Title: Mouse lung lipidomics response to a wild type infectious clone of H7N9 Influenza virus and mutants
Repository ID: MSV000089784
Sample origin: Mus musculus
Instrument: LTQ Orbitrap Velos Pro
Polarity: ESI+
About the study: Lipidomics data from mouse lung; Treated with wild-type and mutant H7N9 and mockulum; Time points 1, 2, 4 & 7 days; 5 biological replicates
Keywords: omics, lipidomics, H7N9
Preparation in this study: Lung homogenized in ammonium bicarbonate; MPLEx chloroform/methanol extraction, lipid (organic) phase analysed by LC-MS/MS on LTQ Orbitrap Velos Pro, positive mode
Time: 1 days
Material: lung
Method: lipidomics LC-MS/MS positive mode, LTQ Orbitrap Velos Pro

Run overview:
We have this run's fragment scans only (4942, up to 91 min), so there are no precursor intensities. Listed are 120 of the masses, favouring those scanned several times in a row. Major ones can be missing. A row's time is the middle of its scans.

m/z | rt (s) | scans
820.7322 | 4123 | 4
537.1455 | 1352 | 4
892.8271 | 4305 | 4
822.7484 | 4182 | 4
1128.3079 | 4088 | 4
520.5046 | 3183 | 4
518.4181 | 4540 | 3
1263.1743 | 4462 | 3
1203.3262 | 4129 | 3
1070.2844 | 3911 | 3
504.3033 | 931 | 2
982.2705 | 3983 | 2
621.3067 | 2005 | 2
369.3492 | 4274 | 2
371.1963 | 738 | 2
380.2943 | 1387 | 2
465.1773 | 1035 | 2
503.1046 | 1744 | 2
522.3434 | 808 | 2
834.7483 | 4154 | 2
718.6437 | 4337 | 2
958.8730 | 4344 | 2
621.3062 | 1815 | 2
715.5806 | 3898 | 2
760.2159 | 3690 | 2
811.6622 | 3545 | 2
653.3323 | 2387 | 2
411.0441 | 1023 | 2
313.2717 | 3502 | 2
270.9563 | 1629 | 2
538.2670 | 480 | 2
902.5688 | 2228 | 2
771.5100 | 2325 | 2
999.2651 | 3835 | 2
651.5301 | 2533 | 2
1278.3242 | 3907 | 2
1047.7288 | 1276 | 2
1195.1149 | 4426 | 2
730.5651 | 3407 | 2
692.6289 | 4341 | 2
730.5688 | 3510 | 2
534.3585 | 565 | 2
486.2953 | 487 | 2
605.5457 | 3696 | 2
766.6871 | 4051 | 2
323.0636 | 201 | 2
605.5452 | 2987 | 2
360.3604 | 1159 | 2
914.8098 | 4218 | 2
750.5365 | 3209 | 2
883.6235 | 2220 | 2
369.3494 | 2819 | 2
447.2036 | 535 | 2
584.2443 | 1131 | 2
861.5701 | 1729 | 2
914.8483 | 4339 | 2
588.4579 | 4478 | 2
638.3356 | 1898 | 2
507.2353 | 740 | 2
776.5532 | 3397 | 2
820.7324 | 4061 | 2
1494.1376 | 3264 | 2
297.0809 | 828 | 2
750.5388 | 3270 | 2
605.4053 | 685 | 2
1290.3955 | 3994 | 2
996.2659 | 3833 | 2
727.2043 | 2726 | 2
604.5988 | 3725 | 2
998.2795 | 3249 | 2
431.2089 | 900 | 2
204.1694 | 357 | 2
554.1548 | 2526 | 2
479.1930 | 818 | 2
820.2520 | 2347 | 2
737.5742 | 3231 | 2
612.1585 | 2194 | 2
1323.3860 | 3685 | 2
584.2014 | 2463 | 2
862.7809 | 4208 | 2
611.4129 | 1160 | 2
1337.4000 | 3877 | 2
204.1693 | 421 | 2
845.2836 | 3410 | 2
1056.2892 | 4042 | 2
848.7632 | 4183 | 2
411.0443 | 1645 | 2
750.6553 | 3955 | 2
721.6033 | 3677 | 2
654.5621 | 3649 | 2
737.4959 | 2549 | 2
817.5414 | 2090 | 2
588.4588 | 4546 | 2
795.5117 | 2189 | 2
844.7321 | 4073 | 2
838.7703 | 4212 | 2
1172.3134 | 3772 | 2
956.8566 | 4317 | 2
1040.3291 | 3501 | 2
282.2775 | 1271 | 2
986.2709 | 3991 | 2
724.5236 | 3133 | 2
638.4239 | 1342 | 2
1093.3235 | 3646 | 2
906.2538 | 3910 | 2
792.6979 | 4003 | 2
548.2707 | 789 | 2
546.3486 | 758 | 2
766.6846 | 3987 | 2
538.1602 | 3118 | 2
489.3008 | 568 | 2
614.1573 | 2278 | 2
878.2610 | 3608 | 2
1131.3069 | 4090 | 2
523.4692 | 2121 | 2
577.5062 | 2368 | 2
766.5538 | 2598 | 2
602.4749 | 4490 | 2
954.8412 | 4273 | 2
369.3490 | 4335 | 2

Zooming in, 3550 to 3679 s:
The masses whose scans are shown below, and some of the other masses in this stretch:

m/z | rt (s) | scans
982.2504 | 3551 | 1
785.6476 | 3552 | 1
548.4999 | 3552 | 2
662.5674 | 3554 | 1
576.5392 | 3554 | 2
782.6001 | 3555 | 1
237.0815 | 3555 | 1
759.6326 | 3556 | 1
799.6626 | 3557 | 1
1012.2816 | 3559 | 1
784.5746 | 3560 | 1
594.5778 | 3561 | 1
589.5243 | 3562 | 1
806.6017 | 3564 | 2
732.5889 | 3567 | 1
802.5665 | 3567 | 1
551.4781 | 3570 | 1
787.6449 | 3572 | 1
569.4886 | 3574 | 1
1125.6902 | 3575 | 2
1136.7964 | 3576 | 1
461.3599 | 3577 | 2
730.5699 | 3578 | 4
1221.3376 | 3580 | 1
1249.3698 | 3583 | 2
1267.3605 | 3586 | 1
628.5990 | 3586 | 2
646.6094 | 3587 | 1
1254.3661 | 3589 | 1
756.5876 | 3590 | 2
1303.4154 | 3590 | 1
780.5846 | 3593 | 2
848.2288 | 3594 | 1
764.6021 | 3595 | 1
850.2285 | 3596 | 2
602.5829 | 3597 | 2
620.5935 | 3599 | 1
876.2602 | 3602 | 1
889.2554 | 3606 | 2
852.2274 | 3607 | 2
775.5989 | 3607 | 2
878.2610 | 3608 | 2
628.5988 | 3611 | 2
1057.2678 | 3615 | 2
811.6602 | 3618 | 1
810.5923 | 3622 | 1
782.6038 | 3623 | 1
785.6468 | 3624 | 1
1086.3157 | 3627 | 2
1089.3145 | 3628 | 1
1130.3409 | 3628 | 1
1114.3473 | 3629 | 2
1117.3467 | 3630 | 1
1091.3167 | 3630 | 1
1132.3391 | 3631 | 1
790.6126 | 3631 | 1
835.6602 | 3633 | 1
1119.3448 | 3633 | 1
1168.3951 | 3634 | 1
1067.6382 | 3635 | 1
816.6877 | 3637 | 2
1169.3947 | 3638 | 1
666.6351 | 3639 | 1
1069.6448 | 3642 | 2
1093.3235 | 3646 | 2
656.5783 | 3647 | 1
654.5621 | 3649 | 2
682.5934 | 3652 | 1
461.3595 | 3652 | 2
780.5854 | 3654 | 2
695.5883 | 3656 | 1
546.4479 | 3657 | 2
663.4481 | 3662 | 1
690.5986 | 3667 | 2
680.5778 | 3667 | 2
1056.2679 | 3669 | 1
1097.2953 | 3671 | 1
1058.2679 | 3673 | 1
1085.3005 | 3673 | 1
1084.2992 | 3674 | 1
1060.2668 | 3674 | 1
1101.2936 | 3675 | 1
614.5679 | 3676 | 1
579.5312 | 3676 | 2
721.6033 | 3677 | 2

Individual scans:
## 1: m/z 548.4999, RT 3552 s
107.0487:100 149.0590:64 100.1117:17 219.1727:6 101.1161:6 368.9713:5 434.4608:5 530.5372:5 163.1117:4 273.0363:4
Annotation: [M+NH4]+ of C35H62O3; a weak lead is Irganox 1076, CCCCCCCCCCCCCCCCCCOC(=O)CCc1cc(C(C)(C)C)c(O)c(C(C)(C)C)c1 or something close to it. Confidence 0.62.
Structure candidates for C35H62O3 [M+NH4]+, most likely first: Irganox 1076, CCCCCCCCCCCCCCCCCCOC(=O)CCc1cc(C(C)(C)C)c(O)c(C(C)(C)C)c1: 0.20; docosyl 3-(3-tert-butyl-4-hydroxyphenyl)propanoate, CCCCCCCCCCCCCCCCCCCCCCOC(=O)CCc1ccc(O)c(C(C)(C)C)c1: 0.03; something else: 0.77
Peaks: m/z 219.1727 C15H23O+; m/z 163.1117 C11H15O+; m/z 149.0590 C9H9O2+; m/z 107.0487 C7H7O+

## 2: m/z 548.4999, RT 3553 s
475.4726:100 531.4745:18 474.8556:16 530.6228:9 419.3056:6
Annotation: Ion formula probably C35H66NO3+. Confidence 0.73.
Peaks: m/z 531.4745 C35H63O3+ loss of NH3

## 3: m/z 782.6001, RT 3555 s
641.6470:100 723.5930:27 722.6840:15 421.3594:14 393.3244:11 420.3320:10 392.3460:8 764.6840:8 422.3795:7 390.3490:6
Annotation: Ion formula probably C45H85NO7P+. This scan alone may not settle the call.

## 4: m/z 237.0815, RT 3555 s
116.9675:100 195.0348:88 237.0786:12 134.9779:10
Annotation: Likely inorganic or metal-containing ion. Confidence 0.93.

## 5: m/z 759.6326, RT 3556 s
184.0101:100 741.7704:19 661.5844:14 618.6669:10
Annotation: Ion formula probably C43H88N2O6P+.

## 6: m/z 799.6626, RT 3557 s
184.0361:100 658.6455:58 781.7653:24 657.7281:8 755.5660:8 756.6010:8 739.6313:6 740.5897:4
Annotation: A weak lead: PE-Cer 44:1;O3, C46H93N2O7P, [M+H-H2O]+. Confidence 0.52.
Peaks: m/z 740.5897 C43H83NO6P+ loss of C3H9N; m/z 739.6313 C45H88O5P+ loss of CH4N2O; m/z 658.6455 C44H84NO2+ loss of C2H8NO4P; m/z 184.0361 C4H11NO5P+

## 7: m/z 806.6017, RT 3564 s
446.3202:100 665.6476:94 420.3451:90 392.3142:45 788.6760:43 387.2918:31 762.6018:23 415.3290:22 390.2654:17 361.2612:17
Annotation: Ion formula probably C47H85NO7P+. This scan alone may not settle the call.

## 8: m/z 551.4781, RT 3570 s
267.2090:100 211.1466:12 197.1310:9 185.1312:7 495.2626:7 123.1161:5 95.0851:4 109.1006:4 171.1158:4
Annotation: Ion formula probably C38H63O2+. Confidence 0.55.
Structure candidates for C38H62O2 [M+H]+, most likely first: CCCCCCCCCCCCCCCCCC(=O)OCC=C(C)C=CC=C(C)C=CC1=C(C)C=CCC1(C)C (in silico): 0.18; something else: 0.82
Peaks: m/z 267.2090 C20H27+; m/z 211.1466 C16H19+; m/z 197.1310 C15H17+; m/z 185.1312 C14H17+; m/z 171.1158 C13H15+; m/z 123.1161 C9H15+; m/z 109.1006 C8H13+; m/z 95.0851 C7H11+

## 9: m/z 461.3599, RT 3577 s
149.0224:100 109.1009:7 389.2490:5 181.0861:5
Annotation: C29H49O4+; most likely C29H48O4 as [M+H]+. No structure assigned. Confidence 0.86. Likely class: Benzene and substituted derivatives. This scan alone may not settle the call.
Structure candidates for C29H48O4 [M+H]+, most likely first: 1-O-decyl 2-O-undecyl benzene-1,2-dicarboxylate, CCCCCCCCCCCOC(=O)c1ccccc1C(=O)OCCCCCCCCCC: 0.13; 2-henicosoxycarbonylbenzoic acid, CCCCCCCCCCCCCCCCCCCCCOC(=O)c1ccccc1C(=O)O: 0.08; something else: 0.79
Peaks: m/z 149.0224 C8H5O3+; m/z 109.1009 C8H13+

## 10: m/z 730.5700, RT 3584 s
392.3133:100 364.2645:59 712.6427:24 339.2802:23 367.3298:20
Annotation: The ion is C41H81NO7P+. Confidence 0.97. Likely class: Glycerophospholipids. This scan alone may not settle the call.
Peaks: m/z 392.3133 C24H42NO3+

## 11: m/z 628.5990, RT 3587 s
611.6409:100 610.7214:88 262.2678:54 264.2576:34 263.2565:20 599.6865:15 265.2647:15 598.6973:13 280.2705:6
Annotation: The ion is C42H78NO2+. This scan alone may not settle the call. Some main peaks are unassigned, so the spectrum may be mixed.

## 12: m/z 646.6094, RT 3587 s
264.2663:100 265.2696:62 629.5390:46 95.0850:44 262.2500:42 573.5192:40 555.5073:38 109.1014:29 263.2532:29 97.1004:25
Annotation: C42H80NO3+; most likely C42H79NO3 as [M+H]+. No structure assigned. Some main peaks are unassigned, so the spectrum may be mixed.

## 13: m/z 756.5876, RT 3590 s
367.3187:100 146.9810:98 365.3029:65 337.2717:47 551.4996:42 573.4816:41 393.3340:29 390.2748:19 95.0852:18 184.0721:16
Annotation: Ion formula probably C43H83NO7P+. Confidence 0.69.
Peaks: m/z 551.4996 C35H67O4+; m/z 393.3340 C25H45O3+; m/z 390.2748 C20H41NO4P+; m/z 367.3187 C23H43O3+; m/z 365.3029 C23H41O3+; m/z 337.2717 C21H37O3+; m/z 184.0721 C5H15NO4P+; m/z 95.0852 C7H11+

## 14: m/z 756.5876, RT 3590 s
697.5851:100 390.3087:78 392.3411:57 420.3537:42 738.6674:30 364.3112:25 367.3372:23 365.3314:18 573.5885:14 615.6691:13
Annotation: Ion formula probably C43H83NO7P+. This scan alone may not settle the call. Confidence 0.73.
Peaks: m/z 697.5851 C42H82O5P+ loss of CHNO2

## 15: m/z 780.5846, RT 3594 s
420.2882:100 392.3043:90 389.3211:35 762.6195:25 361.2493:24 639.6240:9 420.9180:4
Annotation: Ion formula probably C45H83NO7P+. Confidence 0.52.
Peaks: m/z 420.2882 C28H38NO2+

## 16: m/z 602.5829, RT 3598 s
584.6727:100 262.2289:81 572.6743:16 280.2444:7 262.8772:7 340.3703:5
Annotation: The ion is C40H76NO2+. This scan alone may not settle the call. Some main peaks are unassigned, so the spectrum may be mixed.

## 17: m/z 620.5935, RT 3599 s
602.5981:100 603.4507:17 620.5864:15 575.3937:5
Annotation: Ion formula probably C40H78NO3+. This ion alone may not settle the call. Some main peaks are unassigned, so the spectrum may be mixed.

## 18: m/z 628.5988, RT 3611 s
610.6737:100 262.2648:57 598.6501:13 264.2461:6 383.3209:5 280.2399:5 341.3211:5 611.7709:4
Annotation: The ion is C42H78NO2+. This scan alone may not settle the call. Some main peaks are unassigned, so the spectrum may be mixed.

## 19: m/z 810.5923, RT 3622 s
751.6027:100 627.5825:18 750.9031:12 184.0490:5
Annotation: Ion formula probably C46H85NO8P+. This scan alone may not settle the call.

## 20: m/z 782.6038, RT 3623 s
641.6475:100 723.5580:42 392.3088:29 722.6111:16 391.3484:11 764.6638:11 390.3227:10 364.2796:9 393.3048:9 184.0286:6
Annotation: Ion formula probably C45H85NO7P+. This scan alone may not settle the call.

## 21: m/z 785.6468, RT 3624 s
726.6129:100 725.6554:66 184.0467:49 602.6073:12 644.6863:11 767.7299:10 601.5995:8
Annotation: Probably SM 40:2;O2, C45H89N2O6P, as [M+H]+.

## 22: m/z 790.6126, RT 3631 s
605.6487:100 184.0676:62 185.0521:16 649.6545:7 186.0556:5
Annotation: Ion formula probably C47H84NO8+.

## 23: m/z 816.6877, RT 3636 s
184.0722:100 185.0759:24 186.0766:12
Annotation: A weak lead: SM 41:2;O2, C46H91N2O6P, [M+NH4]+. This ion alone may not settle the call. Confidence 0.66.
Peaks: m/z 184.0722 C5H15NO4P+

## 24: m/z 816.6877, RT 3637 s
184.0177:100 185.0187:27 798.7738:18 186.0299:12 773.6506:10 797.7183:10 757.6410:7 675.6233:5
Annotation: Ion formula probably C46H95N3O6P+. This ion alone may not settle the call.

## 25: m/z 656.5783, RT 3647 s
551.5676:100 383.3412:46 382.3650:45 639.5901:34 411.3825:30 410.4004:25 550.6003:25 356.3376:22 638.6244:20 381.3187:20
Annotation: Ion formula probably C39H78NO6+.

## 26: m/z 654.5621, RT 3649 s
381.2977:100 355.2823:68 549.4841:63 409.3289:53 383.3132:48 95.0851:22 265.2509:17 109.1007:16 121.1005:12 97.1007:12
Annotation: Ion formula probably C39H76NO6+.
Peaks: m/z 549.4841 C35H65O4+ loss of C4H11NO2; m/z 409.3289 C25H45O4+; m/z 383.3132 C23H43O4+; m/z 381.2977 C23H41O4+; m/z 355.2823 C21H39O4+; m/z 265.2509 C18H33O+; m/z 121.1005 C9H13+; m/z 109.1007 C8H13+; m/z 97.1007 C7H13+; m/z 95.0851 C7H11+

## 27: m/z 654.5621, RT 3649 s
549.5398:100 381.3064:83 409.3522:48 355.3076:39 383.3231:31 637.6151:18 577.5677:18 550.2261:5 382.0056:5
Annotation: The ion is C39H76NO6+. This scan alone may not settle the call.

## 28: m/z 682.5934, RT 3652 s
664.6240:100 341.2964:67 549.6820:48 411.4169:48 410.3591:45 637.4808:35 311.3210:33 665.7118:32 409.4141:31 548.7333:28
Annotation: Ion formula probably C41H80NO6+. This scan alone may not settle the call. Some main peaks are unassigned, so the spectrum may be mixed.

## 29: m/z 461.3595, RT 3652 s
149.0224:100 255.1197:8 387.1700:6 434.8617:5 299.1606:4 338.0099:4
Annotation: C29H49O4+; most likely C29H48O4 as [M+H]+. No structure assigned. Confidence 0.90. Likely class: Benzene and substituted derivatives.
Structure candidates for C29H48O4 [M+H]+, most likely first: 1-O-decyl 2-O-undecyl benzene-1,2-dicarboxylate, CCCCCCCCCCCOC(=O)c1ccccc1C(=O)OCCCCCCCCCC: 0.16; 2-henicosoxycarbonylbenzoic acid, CCCCCCCCCCCCCCCCCCCCCOC(=O)c1ccccc1C(=O)O: 0.10; 2-O-heptan-2-yl 1-O-tetradecyl benzene-1,2-dicarboxylate, CCCCCCCCCCCCCCOC(=O)c1ccccc1C(=O)OC(C)CCCCC: 0.03; something else: 0.71
Peaks: m/z 149.0224 C8H5O3+

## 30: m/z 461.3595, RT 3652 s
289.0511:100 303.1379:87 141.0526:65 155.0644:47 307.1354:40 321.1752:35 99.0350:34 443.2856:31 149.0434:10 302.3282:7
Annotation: The ion is C29H49O4+. This scan alone may not settle the call. Some main peaks are unassigned, so the spectrum may be mixed.

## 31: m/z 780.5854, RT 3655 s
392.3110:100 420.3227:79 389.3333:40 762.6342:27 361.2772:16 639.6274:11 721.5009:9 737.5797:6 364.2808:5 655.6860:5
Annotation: Ion formula probably C45H83NO7P+. This scan alone may not settle the call.

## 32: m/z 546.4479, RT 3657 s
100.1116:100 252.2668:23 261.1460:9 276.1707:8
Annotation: Ion formula probably C34H60NO4+. Confidence 0.58.
Peaks: m/z 252.2668 C17H34N+; m/z 100.1116 C6H14N+

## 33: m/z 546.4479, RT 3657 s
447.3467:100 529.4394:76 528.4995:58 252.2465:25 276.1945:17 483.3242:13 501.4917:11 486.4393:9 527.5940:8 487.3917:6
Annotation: Ion formula probably C34H60NO4+.

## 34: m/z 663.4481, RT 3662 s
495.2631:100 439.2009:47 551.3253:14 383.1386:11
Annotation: [M+H]+ of C42H63O4P; probably Tris(2,4-di-tert-butylphenyl)phosphate, CC(C)(C)c1ccc(OP(=O)(Oc2ccc(C(C)(C)C)cc2C(C)(C)C)Oc2ccc(C(C)(C)C)cc2C(C)(C)C)c(C(C)(C)C)c1 or a near isomer. Confidence 0.83. Likely class: Organic phosphoric acids and derivatives.
Structure candidates for C42H63O4P [M+H]+, most likely first: Tris(2,4-di-tert-butylphenyl)phosphate, CC(C)(C)c1ccc(OP(=O)(Oc2ccc(C(C)(C)C)cc2C(C)(C)C)Oc2ccc(C(C)(C)C)cc2C(C)(C)C)c(C(C)(C)C)c1: 0.43; tris(3,5-ditert-butylphenyl) phosphate, CC(C)(C)c1cc(OP(=O)(Oc2cc(C(C)(C)C)cc(C(C)(C)C)c2)Oc2cc(C(C)(C)C)cc(C(C)(C)C)c2)cc(C(C)(C)C)c1: 0.03; something else: 0.54
Peaks: m/z 551.3253 C34H48O4P+ loss of C8H16; m/z 495.2631 C30H40O4P+ loss of C12H24; m/z 439.2009 C26H32O4P+; m/z 383.1386 C22H24O4P+

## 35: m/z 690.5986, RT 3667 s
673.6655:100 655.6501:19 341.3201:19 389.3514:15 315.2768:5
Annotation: Likely inorganic or metal-containing ion. Confidence 0.80.

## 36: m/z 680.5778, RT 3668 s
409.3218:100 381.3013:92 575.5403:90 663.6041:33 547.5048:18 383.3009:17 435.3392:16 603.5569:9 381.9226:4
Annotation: The ion is C41H78NO6+. This scan alone may not settle the call.

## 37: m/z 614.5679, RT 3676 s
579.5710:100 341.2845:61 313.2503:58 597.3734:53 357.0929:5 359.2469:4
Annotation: Ion formula probably C37H76NO5+. Some main peaks are unassigned, so the spectrum may be mixed.

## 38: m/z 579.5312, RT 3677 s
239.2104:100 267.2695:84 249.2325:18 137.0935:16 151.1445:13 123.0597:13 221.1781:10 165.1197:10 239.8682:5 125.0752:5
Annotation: The ion is C37H71O4+. This scan alone may not settle the call.

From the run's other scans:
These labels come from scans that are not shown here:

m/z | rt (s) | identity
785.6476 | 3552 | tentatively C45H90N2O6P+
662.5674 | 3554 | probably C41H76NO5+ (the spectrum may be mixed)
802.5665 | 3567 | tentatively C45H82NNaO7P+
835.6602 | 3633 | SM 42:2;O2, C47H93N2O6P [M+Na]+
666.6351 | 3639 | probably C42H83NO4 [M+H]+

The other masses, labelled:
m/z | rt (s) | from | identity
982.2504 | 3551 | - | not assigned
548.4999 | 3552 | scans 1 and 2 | tentatively Irganox 1076 or an isomer, C35H62O3 [M+NH4]+, usually a lab contaminant
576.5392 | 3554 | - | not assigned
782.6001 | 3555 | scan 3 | tentatively C45H85NO7P+
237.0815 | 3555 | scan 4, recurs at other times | probably an inorganic or metal-containing ion (perhaps background, or a peak's tail)
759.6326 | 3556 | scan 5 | tentatively C43H88N2O6P+
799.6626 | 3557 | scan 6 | tentatively PE-Cer 44:1;O3, C46H93N2O7P [M+H-H2O]+
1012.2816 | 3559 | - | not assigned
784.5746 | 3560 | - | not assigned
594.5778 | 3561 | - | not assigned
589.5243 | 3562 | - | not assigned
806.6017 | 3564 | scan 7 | tentatively C47H85NO7P+
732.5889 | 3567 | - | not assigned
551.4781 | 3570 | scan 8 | tentatively C38H63O2+
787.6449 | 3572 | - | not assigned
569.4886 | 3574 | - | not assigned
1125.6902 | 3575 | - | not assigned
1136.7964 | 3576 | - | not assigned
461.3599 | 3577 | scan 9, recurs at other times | probably C29H48O4 [M+H]+ (perhaps background, or a peak's tail)
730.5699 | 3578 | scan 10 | probably C41H81NO7P+
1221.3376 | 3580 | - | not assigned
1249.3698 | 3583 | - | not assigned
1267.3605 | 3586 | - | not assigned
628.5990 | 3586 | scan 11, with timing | probably [M+H-H2O]+ of the molecule that gives 646.6094 (C42H79NO3)
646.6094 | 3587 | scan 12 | probably C42H79NO3 [M+H]+ (the spectrum may be mixed)
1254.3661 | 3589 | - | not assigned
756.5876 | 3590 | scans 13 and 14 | tentatively C43H83NO7P+
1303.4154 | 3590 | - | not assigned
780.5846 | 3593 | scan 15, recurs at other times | tentatively C45H83NO7P+ (perhaps background, or a peak's tail)
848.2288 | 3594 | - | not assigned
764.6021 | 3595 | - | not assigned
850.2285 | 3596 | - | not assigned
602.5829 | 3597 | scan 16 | probably C40H76NO2+ (the spectrum may be mixed)
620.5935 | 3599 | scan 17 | tentatively C40H78NO3+ (the spectrum may be mixed)
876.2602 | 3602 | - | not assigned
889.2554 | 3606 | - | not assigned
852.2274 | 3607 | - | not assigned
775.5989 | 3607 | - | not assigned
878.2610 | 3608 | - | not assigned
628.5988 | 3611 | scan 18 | probably C42H78NO2+ (the spectrum may be mixed)
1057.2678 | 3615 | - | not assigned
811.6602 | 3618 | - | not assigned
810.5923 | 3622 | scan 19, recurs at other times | tentatively C46H85NO8P+ (perhaps background, or a peak's tail)
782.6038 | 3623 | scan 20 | tentatively C45H85NO7P+
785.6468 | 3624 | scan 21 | likely SM 40:2;O2, C45H89N2O6P [M+H]+
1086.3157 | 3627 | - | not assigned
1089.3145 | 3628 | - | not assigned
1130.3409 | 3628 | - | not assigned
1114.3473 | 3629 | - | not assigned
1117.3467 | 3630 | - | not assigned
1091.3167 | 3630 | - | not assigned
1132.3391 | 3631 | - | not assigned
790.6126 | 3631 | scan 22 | tentatively C47H84NO8+
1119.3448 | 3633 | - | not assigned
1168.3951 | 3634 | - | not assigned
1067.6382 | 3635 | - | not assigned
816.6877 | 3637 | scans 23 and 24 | tentatively SM 41:2;O2, C46H91N2O6P [M+NH4]+
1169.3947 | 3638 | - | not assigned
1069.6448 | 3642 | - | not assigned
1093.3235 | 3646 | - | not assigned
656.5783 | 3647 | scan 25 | tentatively C39H78NO6+
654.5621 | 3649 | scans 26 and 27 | tentatively C39H76NO6+
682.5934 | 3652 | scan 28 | tentatively C41H80NO6+ (the spectrum may be mixed)
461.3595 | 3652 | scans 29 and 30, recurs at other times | probably C29H48O4 [M+H]+ (perhaps background, or a peak's tail)
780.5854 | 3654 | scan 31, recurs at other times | tentatively C45H83NO7P+ (perhaps background, or a peak's tail)
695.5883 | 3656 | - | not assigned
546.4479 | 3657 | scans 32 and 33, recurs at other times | tentatively C34H60NO4+ (perhaps background, or a peak's tail)
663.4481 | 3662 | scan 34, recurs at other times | likely Tris(2,4-di-tert-butylphenyl)phosphate or an isomer, C42H63O4P [M+H]+, usually a lab contaminant (perhaps background, or a peak's tail)
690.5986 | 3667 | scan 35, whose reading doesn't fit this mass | not assigned
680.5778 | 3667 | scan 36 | probably C41H78NO6+
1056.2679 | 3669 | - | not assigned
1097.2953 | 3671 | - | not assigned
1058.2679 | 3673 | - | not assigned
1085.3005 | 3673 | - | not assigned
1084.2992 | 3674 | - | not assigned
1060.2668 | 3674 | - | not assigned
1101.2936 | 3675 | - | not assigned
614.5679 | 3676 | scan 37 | tentatively C37H76NO5+ (the spectrum may be mixed)
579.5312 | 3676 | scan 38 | probably C37H71O4+
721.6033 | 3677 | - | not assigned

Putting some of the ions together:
- At 3587 s, 2 masses probably come from one molecule, C42H79NO3: 646.6094 [M+H]+ and 628.5990 [M+H-H2O]+.